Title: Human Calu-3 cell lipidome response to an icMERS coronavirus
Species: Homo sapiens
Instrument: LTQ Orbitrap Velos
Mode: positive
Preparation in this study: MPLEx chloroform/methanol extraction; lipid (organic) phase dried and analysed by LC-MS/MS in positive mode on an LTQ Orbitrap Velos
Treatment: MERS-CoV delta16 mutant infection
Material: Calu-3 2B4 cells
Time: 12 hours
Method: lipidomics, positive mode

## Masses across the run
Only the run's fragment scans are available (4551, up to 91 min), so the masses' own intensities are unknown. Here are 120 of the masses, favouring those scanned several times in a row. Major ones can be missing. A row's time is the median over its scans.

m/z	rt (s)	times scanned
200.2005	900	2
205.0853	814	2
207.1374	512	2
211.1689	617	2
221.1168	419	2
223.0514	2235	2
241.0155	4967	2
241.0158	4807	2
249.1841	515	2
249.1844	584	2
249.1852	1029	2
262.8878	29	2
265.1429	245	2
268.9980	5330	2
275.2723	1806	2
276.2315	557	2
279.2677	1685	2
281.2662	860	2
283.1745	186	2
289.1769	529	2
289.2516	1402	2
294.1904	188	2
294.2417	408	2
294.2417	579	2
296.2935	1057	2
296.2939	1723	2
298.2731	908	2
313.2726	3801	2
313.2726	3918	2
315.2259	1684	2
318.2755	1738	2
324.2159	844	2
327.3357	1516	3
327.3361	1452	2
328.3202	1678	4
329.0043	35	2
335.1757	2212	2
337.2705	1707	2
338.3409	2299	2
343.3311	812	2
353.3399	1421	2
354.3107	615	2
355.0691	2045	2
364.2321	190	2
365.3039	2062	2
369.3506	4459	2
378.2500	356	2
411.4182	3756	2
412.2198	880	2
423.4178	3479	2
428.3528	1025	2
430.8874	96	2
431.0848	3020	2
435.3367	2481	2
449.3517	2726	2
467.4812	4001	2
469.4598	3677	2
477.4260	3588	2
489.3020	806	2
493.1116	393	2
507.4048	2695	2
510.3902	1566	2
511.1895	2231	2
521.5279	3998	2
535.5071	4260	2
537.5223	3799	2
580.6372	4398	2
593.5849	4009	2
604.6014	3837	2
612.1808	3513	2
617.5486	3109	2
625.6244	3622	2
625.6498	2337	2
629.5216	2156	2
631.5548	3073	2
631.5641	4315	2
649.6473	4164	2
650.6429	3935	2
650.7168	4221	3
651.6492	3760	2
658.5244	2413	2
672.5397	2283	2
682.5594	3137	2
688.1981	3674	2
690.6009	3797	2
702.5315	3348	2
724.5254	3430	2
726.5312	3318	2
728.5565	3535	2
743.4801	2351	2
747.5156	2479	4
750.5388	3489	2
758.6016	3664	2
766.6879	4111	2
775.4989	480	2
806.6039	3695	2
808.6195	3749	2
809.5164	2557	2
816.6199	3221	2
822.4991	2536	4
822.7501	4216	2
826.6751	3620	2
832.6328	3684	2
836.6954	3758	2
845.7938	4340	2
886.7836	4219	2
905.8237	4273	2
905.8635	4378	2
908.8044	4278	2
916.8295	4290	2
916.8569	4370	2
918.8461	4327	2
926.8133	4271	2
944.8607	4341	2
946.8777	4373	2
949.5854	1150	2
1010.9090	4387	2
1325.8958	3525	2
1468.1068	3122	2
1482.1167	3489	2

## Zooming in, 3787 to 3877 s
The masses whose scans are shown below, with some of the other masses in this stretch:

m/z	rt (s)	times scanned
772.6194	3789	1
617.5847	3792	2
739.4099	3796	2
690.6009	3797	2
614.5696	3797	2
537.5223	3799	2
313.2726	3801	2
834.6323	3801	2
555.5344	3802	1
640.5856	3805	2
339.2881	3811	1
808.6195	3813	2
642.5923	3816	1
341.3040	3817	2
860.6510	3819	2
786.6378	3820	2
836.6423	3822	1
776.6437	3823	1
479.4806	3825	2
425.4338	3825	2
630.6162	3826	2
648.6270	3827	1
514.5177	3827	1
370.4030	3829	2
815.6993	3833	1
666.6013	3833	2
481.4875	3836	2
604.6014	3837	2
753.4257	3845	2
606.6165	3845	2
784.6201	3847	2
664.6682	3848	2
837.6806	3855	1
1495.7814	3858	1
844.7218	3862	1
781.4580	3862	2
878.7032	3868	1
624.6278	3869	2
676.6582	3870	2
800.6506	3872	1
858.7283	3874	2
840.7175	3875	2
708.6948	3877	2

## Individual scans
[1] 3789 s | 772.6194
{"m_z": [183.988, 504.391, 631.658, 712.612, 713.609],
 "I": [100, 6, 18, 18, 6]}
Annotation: Tentative composition C44H87NO7P+.

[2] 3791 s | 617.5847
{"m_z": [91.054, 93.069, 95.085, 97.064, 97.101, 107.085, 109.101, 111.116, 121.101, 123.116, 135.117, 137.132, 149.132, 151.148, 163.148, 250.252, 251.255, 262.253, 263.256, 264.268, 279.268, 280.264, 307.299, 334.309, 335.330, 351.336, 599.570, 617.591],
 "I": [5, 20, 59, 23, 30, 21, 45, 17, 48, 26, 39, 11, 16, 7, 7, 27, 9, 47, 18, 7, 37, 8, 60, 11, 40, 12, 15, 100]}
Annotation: Candidate ion formulas, none certain: C41H77O3+, score 0.87. If right, neutral C41H76O3, [M+H]+. Under C41H77O3+: fragment formulas: 335.330 C23H43O+, 307.299 C21H39O+, 279.268 C19H35O+, 163.148 C12H19+, 151.148 C11H19+, 149.132 C11H17+, 137.132 C10H17+, 135.117 C10H15+, 123.116 C9H15+, 121.101 C9H13+, 111.116 C8H15+, 109.101 C8H13+, 107.085 C8H11+, 97.101 C7H13+, 97.064 C6H9O+, 95.085 C7H11+, 93.069 C7H9+, 91.054 C7H7+.

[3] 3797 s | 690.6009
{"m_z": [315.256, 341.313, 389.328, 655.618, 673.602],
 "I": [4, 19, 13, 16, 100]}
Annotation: The ion is C43H80NO5+. A better scan would help confirm this.

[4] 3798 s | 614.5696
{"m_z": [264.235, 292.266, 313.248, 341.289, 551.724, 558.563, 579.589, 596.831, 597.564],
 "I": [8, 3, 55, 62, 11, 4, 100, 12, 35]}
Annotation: Tentative composition C37H76NO5+. A better scan would help confirm this. Much of the strong signal is not assigned to this ion.

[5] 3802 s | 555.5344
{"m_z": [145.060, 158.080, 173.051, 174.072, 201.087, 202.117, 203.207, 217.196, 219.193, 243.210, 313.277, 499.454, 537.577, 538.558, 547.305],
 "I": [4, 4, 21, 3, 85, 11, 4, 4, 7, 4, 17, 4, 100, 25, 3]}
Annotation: Tentative composition C35H71O4+. A better scan would help confirm this.

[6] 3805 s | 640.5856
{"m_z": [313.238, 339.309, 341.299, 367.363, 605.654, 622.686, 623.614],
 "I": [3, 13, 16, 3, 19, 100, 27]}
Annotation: Tentative composition C39H78NO5+. Much of the strong signal is not assigned to this ion.

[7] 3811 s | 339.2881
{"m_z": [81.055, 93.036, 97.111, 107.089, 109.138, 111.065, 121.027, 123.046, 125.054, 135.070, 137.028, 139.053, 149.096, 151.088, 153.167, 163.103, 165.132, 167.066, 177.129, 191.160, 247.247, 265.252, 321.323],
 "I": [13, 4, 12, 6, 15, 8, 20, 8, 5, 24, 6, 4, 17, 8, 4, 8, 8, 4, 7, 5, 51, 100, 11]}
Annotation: C21H39O3+; most likely C21H38O3 as [M+H]+. No structure assigned.

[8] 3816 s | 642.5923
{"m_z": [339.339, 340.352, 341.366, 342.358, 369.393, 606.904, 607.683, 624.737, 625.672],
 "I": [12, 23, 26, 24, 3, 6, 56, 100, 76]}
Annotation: Likely inorganic or metal-containing ion.

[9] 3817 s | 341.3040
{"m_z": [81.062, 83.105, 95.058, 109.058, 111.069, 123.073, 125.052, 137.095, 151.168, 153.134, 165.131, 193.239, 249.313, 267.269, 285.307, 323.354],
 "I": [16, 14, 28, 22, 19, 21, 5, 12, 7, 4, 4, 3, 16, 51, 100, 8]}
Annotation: Tentative composition C21H41O3+.

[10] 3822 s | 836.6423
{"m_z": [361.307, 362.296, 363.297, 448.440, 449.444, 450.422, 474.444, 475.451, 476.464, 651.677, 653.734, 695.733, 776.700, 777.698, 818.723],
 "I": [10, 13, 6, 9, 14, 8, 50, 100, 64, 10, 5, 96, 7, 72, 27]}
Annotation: Tentative composition C49H89NO7P+. What was isolated is the M+2 isotope of that ion.

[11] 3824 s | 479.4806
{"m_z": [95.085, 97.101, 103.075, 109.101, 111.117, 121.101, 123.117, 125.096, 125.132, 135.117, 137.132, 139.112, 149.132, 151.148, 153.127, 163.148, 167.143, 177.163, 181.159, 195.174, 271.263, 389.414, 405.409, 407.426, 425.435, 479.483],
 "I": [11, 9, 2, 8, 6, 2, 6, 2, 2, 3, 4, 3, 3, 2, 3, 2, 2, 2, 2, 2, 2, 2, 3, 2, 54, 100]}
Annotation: Tentative composition C32H63O2+.
Peaks: 95.085 = C7H11+; 97.101 = C7H13+; 109.101 = C8H13+; 111.117 = C8H15+; 123.117 = C9H15+; 125.096 = C8H13O+; 125.132 = C9H17+; 135.117 = C10H15+; 137.132 = C10H17+; 139.112 = C9H15O+; 149.132 = C11H17+; 153.127 = C10H17O+; 163.148 = C12H19+; 181.159 = C12H21O+; 405.409 = C28H53O+ (loss of C4H10O); 425.435 = C28H57O2+ (loss of C4H6); 479.483 = C32H63O2+ (precursor)

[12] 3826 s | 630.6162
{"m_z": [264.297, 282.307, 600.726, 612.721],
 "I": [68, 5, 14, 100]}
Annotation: The ion is C42H80NO2+. A better scan would help confirm this. Much of the strong signal is not assigned to this ion.

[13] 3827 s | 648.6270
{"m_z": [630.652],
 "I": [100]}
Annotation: The ion is C42H82NO3+. A better scan would help confirm this. Much of the strong signal is not assigned to this ion.

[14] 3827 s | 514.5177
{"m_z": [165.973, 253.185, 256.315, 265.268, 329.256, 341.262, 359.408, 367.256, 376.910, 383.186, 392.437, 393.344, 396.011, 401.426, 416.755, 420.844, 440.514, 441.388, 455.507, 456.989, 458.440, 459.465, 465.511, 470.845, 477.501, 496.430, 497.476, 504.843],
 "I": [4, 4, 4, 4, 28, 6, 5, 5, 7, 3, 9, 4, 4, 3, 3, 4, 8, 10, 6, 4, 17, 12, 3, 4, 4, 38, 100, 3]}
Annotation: Tentative composition C32H68NO3+. A better scan would help confirm this.

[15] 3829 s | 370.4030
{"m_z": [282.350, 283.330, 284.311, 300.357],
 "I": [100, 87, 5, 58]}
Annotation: The ion is C24H52NO+. A better scan would help confirm this. Much of the strong signal is not assigned to this ion.

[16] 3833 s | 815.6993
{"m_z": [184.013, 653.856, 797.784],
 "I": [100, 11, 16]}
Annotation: Probably SM 42:1;O2, C47H96N2O6P, as [M]+. A better scan would help confirm this.

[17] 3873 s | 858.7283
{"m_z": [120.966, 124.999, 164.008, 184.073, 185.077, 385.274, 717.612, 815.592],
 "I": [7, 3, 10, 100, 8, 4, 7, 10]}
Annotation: Level 3: PC O-42:1 | C50H100NO7P | [M+H]+.
Peaks: 184.073 = C5H15NO4P+; 385.274 = C25H37O3+; 717.612 = C42H86O6P+

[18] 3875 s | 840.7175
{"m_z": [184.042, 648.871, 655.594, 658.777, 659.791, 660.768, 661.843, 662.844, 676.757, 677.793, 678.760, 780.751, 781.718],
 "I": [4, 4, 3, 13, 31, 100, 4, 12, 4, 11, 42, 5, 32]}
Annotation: Tentative composition C50H96NO8+. What was isolated is the M+2 isotope of that ion.

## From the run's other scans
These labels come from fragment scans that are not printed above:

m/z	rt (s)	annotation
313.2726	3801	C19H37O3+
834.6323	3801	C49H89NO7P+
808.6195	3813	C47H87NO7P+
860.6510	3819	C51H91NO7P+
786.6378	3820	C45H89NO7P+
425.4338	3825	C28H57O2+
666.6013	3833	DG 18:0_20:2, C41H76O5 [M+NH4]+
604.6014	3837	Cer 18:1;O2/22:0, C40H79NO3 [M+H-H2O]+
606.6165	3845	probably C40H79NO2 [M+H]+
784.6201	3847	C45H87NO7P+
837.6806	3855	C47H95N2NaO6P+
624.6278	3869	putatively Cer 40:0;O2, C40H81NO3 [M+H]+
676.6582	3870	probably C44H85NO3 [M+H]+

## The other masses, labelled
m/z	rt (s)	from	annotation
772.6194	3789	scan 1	tentatively C44H87NO7P+
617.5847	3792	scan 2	no label
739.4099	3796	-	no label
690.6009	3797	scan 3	probably C43H80NO5+
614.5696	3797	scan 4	tentatively C37H76NO5+ (the spectrum may be mixed)
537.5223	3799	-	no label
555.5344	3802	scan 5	tentatively C35H71O4+
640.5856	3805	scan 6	tentatively C39H78NO5+ (the spectrum may be mixed)
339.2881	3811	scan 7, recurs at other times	probably C21H38O3 [M+H]+ (perhaps background, or a peak's tail)
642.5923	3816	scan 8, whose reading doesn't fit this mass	no label
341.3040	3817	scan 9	tentatively C21H41O3+
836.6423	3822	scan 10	perhaps an isotope peak of C49H89NO7P+
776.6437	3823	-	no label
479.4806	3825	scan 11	tentatively C32H63O2+
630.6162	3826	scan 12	probably C42H80NO2+ (the spectrum may be mixed)
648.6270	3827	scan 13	probably C42H82NO3+ (the spectrum may be mixed)
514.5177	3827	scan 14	tentatively C32H68NO3+
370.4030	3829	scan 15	probably C24H52NO+ (the spectrum may be mixed)
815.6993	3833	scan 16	likely SM 42:1;O2, C47H96N2O6P [M]+
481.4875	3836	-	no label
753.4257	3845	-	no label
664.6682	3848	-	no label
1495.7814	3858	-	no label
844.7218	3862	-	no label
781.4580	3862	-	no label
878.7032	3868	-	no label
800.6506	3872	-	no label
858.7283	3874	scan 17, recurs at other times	PC O-42:1, C50H100NO7P [M+H]+ (perhaps background, or a peak's tail)
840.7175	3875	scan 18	perhaps an isotope peak of C50H96NO8+
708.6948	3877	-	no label